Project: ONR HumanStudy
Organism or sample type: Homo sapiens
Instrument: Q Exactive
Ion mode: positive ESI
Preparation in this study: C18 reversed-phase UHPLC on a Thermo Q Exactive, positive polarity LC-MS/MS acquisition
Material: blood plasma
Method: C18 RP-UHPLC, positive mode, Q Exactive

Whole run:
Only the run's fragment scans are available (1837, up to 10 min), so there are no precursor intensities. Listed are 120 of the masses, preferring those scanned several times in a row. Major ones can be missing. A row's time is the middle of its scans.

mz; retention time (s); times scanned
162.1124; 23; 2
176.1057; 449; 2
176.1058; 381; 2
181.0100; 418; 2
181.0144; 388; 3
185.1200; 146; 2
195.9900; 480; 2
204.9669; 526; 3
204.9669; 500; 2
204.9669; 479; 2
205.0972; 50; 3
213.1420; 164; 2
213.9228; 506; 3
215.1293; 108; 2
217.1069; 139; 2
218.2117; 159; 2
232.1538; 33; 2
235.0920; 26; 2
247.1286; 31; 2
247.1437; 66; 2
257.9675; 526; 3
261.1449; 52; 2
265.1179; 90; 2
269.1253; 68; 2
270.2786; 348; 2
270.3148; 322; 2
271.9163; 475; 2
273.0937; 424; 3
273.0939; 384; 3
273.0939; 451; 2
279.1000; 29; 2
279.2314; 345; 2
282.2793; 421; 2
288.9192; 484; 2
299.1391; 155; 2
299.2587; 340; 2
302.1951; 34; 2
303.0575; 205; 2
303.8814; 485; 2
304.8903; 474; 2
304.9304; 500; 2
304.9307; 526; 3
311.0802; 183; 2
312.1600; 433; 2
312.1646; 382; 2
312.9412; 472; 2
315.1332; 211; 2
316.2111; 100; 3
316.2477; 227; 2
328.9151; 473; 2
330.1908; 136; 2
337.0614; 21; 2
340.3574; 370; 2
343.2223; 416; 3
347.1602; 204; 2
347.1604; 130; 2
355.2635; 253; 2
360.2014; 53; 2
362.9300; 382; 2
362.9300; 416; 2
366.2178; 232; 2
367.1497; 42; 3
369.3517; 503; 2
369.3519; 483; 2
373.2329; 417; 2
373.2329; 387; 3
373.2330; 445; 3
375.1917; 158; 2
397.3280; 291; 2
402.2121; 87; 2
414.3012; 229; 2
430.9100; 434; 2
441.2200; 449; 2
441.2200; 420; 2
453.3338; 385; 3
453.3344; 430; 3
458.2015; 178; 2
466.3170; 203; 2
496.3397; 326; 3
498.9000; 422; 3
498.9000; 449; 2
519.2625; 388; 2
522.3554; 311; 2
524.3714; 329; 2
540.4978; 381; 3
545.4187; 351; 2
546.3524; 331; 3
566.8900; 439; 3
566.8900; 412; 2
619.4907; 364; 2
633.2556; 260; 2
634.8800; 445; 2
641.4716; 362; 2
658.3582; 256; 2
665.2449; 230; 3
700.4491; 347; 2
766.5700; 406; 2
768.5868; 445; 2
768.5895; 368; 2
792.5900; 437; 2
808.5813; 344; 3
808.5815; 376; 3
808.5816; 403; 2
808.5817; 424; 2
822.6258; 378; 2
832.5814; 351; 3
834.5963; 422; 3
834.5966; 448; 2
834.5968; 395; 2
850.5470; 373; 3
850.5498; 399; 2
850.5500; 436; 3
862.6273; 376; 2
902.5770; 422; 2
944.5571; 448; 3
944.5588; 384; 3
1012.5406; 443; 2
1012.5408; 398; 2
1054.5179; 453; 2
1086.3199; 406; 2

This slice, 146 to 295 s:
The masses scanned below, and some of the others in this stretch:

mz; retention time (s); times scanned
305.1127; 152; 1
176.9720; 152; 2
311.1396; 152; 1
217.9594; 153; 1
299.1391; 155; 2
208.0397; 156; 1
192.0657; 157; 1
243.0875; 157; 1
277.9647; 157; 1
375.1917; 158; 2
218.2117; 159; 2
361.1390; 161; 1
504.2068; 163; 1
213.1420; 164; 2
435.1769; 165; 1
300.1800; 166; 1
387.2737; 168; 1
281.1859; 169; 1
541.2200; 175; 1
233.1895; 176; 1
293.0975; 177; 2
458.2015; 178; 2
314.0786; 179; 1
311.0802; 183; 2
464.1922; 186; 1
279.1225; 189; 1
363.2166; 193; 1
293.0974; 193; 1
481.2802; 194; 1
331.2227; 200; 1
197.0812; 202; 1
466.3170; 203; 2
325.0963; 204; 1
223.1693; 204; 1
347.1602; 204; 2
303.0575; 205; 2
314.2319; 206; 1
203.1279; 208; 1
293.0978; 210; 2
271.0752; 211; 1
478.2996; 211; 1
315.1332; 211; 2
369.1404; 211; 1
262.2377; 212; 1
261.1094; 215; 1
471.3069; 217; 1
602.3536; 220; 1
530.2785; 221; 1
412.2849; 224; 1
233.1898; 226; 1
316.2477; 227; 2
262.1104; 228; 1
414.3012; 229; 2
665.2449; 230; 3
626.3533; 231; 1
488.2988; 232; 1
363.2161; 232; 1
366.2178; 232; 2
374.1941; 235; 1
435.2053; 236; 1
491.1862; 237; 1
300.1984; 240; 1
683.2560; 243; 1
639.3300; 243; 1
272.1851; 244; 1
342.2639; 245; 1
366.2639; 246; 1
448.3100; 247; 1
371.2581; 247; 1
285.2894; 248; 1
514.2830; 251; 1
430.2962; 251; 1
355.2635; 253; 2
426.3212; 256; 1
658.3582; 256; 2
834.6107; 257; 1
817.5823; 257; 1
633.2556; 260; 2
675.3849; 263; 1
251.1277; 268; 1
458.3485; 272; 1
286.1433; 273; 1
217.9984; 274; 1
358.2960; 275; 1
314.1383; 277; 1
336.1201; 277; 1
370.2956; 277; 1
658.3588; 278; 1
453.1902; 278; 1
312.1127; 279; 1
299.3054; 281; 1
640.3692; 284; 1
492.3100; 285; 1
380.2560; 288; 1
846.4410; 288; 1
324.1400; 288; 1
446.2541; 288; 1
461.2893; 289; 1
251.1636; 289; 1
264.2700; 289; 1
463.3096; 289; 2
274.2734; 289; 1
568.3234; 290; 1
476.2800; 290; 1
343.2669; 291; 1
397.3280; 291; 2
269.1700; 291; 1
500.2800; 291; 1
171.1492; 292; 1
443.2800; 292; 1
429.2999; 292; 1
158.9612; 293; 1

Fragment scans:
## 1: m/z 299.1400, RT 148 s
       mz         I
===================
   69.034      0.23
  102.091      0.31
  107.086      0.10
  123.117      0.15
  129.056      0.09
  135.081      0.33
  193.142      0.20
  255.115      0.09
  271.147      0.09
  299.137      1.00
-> Ion formula probably C17H19N2O3+. This scan alone may not settle the call.

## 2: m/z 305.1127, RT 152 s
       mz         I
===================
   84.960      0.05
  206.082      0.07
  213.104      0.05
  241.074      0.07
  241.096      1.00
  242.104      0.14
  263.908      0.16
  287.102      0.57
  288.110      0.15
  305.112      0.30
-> Ion C15H17N2O5+, likely [M+H]+ of C15H16N2O5; structure open.

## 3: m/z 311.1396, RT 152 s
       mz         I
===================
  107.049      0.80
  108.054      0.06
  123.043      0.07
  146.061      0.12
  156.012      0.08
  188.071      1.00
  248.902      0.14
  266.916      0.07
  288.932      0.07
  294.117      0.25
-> Ion C18H19N2O3+, likely [M+H]+ of C18H18N2O3; structure open.
Candidates for C18H18N2O3 [M+H]+, with the chance of each:
O=C(O)C(Cc1c[nH]c2ccccc12)NCc1ccc(O)cc1 (14%)
something else (86%)

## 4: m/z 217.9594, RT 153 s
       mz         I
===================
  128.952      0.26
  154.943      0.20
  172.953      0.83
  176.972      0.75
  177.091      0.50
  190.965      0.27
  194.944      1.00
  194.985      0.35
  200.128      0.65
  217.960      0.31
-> Reads as inorganic or metal-containing ion.

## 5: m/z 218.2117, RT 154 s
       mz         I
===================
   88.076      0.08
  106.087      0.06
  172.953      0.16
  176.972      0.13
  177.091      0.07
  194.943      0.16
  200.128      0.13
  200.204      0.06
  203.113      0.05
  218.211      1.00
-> Ion formula probably C12H28NO2+. This scan alone may not settle the call.

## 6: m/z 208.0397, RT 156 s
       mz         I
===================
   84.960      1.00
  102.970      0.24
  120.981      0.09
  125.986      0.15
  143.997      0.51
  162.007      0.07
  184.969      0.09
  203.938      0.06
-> Reads as calcium adduct ion (CaC7H10N3O2+).

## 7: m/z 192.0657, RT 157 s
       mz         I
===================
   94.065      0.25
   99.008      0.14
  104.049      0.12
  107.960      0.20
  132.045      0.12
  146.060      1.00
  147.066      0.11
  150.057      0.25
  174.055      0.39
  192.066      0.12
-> Ion C10H10NO3+, likely [M+H]+ of C10H9NO3; structure open.

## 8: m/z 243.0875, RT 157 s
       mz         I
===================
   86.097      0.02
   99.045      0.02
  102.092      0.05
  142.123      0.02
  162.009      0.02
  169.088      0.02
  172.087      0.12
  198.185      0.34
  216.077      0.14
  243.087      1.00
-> Best structure, with high confidence: lumichrome, Cc1cc2nc3[nH]c(=O)[nH]c(=O)c3nc2cc1C (C12H10N4O2, [M+H]+).

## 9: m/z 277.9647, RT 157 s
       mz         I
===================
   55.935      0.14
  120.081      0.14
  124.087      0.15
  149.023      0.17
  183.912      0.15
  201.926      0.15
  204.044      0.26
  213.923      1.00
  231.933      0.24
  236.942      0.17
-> Reads as inorganic or metal-containing ion.

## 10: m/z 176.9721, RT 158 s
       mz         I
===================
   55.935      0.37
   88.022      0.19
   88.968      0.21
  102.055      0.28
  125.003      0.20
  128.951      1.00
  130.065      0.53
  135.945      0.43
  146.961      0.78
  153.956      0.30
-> Reads as inorganic or metal-containing ion.

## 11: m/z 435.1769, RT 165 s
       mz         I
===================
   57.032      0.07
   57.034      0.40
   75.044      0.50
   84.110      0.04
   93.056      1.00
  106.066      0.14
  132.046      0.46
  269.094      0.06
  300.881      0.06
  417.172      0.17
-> Ion C21H27N2O8+, likely [M+H]+ of C21H26N2O8; structure open. Likely class: Benzene and substituted derivatives.
Candidates for C21H26N2O8 [M+H]+, with the chance of each:
O=C(Nc1ccc(Cc2ccc(NC(=O)OCC(O)CO)cc2)cc1)OCC(O)CO (in silico) (22%)
O=C(Nc1ccc(Cc2ccc(NC(=O)OC(CO)CO)cc2)cc1)OC(CO)CO (8%)
something else (70%)

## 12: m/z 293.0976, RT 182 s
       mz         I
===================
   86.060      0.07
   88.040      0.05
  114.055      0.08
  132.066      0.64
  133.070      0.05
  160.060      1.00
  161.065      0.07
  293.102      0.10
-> C10H16N2O8, seen as [M+H]+. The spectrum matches EDTA, O=C(O)CN(CCN(CC(=O)O)CC(=O)O)CC(=O)O (MSI level 2). Belongs to Organic acids and derivatives / Carboxylic acids and derivatives.

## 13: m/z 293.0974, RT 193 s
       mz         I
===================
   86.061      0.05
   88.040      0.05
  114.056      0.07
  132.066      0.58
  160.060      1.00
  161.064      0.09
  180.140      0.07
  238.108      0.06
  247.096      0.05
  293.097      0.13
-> Putatively EDTA (C10H16N2O8, [M+H]+): O=C(O)CN(CCN(CC(=O)O)CC(=O)O)CC(=O)O. Compound class: Organic acids and derivatives > Carboxylic acids and derivatives.

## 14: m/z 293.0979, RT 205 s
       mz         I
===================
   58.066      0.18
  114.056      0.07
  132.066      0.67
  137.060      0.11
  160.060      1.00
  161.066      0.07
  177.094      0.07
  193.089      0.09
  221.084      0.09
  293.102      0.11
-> [M+H]+, C10H16N2O8, O=C(O)CN(CCN(CC(=O)O)CC(=O)O)CC(=O)O, EDTA [level 2]. (Organic acids and derivatives > Carboxylic acids and derivatives)

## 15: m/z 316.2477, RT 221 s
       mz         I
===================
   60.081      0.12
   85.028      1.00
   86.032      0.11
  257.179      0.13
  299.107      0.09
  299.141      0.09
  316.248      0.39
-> Composition C17H34NO4+; not identified further. Likely class: Fatty Acyls.

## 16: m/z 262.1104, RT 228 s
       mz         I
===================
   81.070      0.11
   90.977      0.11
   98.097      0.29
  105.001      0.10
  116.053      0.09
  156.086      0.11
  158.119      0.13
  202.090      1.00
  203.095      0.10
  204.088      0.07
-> Ion C11H20NO4S+, likely [M+H]+ of C11H19NO4S; structure open.

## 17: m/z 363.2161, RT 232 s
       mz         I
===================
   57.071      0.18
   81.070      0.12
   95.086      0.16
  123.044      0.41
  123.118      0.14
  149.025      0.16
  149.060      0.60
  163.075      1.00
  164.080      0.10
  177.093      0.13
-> Composition C21H31O5+; not identified further.

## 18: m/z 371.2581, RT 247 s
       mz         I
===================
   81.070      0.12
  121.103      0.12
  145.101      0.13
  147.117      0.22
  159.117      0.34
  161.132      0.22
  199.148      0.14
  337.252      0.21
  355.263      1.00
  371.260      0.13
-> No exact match. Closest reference: Muricholic acid, CC(CCC(=O)O)C1CCC2C3C(O)C(O)C4CC(O)CCC4(C)C3CCC12C ([M+H-2H2O]+ 373.2737), shifted by -2.0157 (-H2). 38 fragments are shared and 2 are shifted. Ion formula C24H35O3+.

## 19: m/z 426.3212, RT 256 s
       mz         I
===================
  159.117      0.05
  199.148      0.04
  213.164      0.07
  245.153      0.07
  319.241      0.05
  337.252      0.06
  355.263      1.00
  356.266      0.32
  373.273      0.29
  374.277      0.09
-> Level 2: cholic acid | C24H40O5 | [M+NH4]+ | C12(C)C(O)CC3C(C(O)CC4CC(O)CCC43C)C1CCC2C(C)CCC(=O)O

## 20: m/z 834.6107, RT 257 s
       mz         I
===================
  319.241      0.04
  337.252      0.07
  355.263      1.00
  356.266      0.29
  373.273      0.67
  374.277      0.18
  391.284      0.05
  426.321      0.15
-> Comes out with scan 19, and together they fit one molecule, C24H40O5, as [M+NH4]+ there and [2M+NH4]+ here. That would make the ion C48H84NO10+.

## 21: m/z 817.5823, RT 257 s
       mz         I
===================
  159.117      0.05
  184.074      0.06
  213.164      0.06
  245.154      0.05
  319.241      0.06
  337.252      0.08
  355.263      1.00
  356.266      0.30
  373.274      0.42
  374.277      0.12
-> Appears at about the same time as scan 19, and the two masses fit one molecule, C24H40O5, as [M+NH4]+ there and [2M+H]+ here. That would make the ion C48H81O10+.

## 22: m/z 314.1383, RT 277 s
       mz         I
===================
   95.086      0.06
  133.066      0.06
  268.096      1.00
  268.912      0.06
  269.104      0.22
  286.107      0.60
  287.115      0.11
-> Composition C18H20NO4+; not identified further.

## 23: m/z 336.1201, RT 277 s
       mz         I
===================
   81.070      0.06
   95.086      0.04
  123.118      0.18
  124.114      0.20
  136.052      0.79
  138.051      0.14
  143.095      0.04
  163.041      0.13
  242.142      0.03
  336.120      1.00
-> Likely Coumarin 314, CCOC(=O)c1cc2cc3c4c(c2oc1=O)CCCN4CCC3 (C18H19NO4, [M+Na]+). Another ion of the same compound would help confirm this.

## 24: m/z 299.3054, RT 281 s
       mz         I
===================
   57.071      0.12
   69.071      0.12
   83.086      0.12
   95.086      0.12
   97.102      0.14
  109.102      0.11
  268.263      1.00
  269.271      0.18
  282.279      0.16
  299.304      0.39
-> Ion C18H39N2O+, likely [M+H]+ of C18H38N2O; structure open.

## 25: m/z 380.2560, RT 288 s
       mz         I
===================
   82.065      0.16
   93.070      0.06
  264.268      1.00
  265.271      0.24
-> Probably SPBP 18:1;O2, C18H38NO5P, as [M+H]+.

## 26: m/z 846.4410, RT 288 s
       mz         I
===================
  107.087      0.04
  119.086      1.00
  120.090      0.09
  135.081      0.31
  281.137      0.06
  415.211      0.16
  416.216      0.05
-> Ion formula probably C48H64NO12+. Another ion of the same compound would help confirm this.

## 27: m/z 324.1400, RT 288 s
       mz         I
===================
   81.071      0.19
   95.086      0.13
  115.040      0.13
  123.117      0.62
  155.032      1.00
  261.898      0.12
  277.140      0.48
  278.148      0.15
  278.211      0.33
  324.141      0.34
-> Ion C14H23NNaO6+, likely [M+Na]+ of C14H23NO6; structure open. Likely class: Fatty Acyls.

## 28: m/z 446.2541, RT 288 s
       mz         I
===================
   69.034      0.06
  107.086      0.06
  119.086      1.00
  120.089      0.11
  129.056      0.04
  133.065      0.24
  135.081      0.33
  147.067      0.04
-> Ion C25H36NO6+, likely [M+NH4]+ of C25H32O6; structure open.
Candidates for C25H32O6 [M+NH4]+, with the chance of each:
Cc1ccc(C2OC(C(O)CO)C3OC(c4ccc(C)c(C)c4)OC(C)C3O2)cc1C (13%)
Cc1ccc(C2OC3COC(c4ccc(C(C)C)cc4)OC3C(C(O)CO)O2)cc1C (9%)
Cc1ccc(C2OCC3OC(c4ccc(C(C)C)cc4)OC(C(O)CO)C3O2)cc1C (5%)
something else (73%)

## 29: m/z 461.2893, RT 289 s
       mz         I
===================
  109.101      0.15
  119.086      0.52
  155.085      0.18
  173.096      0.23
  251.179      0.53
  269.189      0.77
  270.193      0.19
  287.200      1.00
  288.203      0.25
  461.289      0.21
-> Ion C27H41O6+, likely [M+H]+ of C27H40O6; structure open.

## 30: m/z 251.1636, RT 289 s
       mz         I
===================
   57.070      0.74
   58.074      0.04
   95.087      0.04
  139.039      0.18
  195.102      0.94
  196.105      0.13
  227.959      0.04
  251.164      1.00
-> Likely 3,5-Di-Tert-Butyl-4-Hydroxybenzoic Acid, CC(C)(C)c1cc(C(=O)O)cc(C(C)(C)C)c1O (C15H22O3, [M+H]+). Likely class: Benzene and substituted derivatives.
Candidates for C15H22O3 [M+H]+, with the chance of each:
3,5-Di-Tert-Butyl-4-Hydroxybenzoic Acid, CC(C)(C)c1cc(C(=O)O)cc(C(C)(C)C)c1O (70%)
something else (30%)

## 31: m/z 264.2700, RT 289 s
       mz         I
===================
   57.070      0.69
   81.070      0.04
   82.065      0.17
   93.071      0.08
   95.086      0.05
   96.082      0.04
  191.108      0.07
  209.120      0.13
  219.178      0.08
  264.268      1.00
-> Ion formula probably C18H34N+. This scan alone may not settle the call.

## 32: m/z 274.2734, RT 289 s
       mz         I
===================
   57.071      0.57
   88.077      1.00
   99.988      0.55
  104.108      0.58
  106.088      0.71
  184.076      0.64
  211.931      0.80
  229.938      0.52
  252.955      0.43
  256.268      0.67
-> No confident match or formula.

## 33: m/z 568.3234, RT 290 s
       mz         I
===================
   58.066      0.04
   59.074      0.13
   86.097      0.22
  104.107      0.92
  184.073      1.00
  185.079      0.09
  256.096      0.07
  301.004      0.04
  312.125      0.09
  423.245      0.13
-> Tentatively the lipid PC 18:1;O2 (C26H50NO10P, [M+H]+).

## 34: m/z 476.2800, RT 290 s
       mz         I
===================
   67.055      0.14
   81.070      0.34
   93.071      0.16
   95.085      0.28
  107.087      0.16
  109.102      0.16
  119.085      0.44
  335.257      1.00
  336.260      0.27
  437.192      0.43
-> Probably LPE 18:3, C23H42NO7P, as [M+H]+.

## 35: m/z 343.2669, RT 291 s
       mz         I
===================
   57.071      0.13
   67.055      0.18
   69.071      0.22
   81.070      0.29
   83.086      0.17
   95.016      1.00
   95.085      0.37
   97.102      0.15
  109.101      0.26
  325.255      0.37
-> Ion formula probably C20H39O2S+.
Candidates for C20H38O2S [M+H]+, with the chance of each:
CCCCCC=CCC=CCCCCCCCCS(=O)CCO (in silico) (16%)
something else (84%)

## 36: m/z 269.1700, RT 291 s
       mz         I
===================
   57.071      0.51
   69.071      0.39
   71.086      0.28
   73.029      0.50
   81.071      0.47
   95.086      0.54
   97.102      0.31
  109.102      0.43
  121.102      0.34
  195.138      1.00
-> Fragments with one fitting formula: 97.102 C7H13+, 95.086 C7H11+, 81.071 C6H9+, 69.071 C5H9+, 57.071 C4H9+.

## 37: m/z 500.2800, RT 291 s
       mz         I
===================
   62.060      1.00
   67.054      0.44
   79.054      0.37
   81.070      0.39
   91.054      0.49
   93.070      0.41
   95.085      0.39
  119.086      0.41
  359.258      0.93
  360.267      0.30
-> Composition C25H43NO7P+; not identified further. Likely class: Glycerophospholipids.

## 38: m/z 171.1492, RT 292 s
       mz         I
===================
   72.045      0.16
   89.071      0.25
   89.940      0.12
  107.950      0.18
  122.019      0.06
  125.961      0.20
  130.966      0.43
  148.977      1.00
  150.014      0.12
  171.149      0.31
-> Ion formula probably C9H19N2O+. Some main peaks are unassigned, so the spectrum may be mixed.

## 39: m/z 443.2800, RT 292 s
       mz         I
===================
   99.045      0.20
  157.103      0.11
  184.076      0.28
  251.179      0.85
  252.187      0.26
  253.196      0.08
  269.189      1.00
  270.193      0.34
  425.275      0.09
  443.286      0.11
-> Appears at about the same time as scan 29, and together they fit one molecule, C27H40O6, as [M+H]+ there and [M+H-H2O]+ here. That would make the ion C27H39O5+.

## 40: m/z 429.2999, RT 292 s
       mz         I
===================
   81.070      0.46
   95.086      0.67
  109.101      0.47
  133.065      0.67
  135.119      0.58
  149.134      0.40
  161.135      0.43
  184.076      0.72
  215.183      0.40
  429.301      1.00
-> Fragments with one fitting formula: 109.101 C8H13+, 95.086 C7H11+, 81.070 C6H9+.

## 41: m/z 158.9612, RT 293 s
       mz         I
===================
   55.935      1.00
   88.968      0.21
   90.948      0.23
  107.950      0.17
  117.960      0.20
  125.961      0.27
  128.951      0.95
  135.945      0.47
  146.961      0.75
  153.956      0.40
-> Reads as inorganic or metal-containing ion.

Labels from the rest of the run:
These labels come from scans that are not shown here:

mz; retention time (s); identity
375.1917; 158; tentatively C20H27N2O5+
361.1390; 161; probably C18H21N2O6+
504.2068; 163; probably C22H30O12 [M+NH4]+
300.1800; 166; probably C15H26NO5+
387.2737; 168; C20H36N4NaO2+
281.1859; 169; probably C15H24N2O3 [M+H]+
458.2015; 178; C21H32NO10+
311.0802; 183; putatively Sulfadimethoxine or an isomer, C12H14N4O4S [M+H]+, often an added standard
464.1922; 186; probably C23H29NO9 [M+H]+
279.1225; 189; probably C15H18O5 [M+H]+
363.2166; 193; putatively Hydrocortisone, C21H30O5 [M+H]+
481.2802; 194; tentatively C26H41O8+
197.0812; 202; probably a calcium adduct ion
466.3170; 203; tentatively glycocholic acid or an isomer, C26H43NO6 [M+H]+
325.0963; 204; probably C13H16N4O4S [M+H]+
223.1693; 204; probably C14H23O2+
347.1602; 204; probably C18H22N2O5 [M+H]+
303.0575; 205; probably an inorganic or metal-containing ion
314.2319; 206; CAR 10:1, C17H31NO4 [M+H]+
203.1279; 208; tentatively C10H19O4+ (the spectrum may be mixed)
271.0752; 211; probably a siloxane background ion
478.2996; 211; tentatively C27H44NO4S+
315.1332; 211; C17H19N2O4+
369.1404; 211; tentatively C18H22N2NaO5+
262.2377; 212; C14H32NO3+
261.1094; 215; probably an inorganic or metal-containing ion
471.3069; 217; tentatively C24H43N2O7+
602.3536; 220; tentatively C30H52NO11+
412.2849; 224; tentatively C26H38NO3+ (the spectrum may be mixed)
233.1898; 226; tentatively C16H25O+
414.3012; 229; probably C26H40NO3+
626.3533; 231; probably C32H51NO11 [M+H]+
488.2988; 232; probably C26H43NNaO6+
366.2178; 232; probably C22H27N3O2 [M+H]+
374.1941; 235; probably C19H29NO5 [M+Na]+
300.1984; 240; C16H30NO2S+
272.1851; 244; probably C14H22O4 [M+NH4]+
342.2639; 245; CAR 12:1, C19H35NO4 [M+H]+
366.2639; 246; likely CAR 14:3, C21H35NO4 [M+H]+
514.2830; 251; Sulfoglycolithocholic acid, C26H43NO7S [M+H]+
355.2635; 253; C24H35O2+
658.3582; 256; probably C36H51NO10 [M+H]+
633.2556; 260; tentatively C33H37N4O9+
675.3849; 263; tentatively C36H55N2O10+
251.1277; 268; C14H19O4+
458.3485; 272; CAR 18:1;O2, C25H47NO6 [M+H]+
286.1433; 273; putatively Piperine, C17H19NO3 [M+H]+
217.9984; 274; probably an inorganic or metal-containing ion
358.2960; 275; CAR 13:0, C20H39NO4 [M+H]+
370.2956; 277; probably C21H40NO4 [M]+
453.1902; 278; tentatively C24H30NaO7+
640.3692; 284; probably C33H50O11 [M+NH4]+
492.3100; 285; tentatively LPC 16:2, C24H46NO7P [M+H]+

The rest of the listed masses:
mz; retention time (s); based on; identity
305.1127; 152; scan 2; probably C15H16N2O5 [M+H]+
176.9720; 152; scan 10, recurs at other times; probably an inorganic or metal-containing ion (perhaps background, or a peak's tail)
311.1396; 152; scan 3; probably C18H18N2O3 [M+H]+
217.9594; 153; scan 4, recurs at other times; probably an inorganic or metal-containing ion (perhaps background, or a peak's tail)
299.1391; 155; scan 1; tentatively C17H19N2O3+
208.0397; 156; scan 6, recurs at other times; probably a calcium adduct ion (perhaps background, or a peak's tail)
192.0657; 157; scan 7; probably C10H9NO3 [M+H]+
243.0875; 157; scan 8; likely lumichrome, C12H10N4O2 [M+H]+
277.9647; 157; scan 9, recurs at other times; probably an inorganic or metal-containing ion (perhaps background, or a peak's tail)
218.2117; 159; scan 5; tentatively C12H28NO2+
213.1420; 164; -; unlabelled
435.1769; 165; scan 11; probably C21H26N2O8 [M+H]+
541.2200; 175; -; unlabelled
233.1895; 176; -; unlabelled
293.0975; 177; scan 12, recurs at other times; putatively EDTA, C10H16N2O8 [M+H]+, usually a lab contaminant (perhaps background, or a peak's tail)
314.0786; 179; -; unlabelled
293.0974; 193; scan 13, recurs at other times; putatively EDTA, C10H16N2O8 [M+H]+, usually a lab contaminant (perhaps background, or a peak's tail)
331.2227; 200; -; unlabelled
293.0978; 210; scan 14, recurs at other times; putatively EDTA, C10H16N2O8 [M+H]+, usually a lab contaminant (perhaps background, or a peak's tail)
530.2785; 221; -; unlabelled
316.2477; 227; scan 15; C17H34NO4+
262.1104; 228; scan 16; probably C11H19NO4S [M+H]+
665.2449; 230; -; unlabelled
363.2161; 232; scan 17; C21H31O5+
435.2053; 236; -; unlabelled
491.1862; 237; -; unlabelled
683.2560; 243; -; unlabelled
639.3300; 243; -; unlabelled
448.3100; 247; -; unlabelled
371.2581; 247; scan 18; C24H35O3+
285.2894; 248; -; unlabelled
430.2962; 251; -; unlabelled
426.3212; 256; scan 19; putatively cholic acid, C24H40O5 [M+NH4]+
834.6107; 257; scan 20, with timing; probably [2M+NH4]+ of the molecule that gives 426.3212 (putatively cholic acid)
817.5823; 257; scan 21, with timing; probably [2M+H]+ of the molecule that gives 426.3212 (putatively cholic acid)
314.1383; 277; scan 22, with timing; probably [M+H]+ of the molecule that gives 336.1201 (likely Coumarin 314), usually a lab contaminant
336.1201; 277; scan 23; likely Coumarin 314, C18H19NO4 [M+Na]+, usually a lab contaminant
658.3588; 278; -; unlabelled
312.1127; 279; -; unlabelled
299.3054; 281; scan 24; probably C18H38N2O [M+H]+
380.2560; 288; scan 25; likely SPBP 18:1;O2, C18H38NO5P [M+H]+
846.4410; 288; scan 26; tentatively C48H64NO12+
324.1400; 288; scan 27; probably C14H23NO6 [M+Na]+
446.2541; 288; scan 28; probably C25H32O6 [M+NH4]+
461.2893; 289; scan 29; probably C27H40O6 [M+H]+
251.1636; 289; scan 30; likely 3,5-Di-Tert-Butyl-4-Hydroxybenzoic Acid, C15H22O3 [M+H]+, usually a lab contaminant
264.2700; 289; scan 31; tentatively C18H34N+
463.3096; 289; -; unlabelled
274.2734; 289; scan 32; unlabelled
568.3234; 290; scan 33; tentatively PC 18:1;O2, C26H50NO10P [M+H]+
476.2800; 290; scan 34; likely LPE 18:3, C23H42NO7P [M+H]+
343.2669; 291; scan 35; tentatively C20H39O2S+
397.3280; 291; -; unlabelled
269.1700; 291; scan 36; unlabelled
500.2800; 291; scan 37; C25H43NO7P+
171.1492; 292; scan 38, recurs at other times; tentatively C9H19N2O+ (the spectrum may be mixed) (perhaps background, or a peak's tail)
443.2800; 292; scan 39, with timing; probably [M+H-H2O]+ of the molecule that gives 461.2893 (C27H40O6)
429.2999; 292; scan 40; unlabelled
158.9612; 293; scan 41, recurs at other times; probably an inorganic or metal-containing ion (perhaps background, or a peak's tail)

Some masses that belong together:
- At 256 s, 3 masses probably come from one molecule, putatively cholic acid (C24H40O5): 426.3212 [M+NH4]+, 817.5823 [2M+H]+ and 834.6107 [2M+NH4]+.
- At 277 s, 2 masses probably come from one molecule, likely Coumarin 314 (C18H19NO4), usually a lab contaminant: 336.1201 [M+Na]+ and 314.1383 [M+H]+.
- At 289 s, 2 masses probably come from one molecule, C27H40O6: 461.2893 [M+H]+ and 443.2800 [M+H-H2O]+.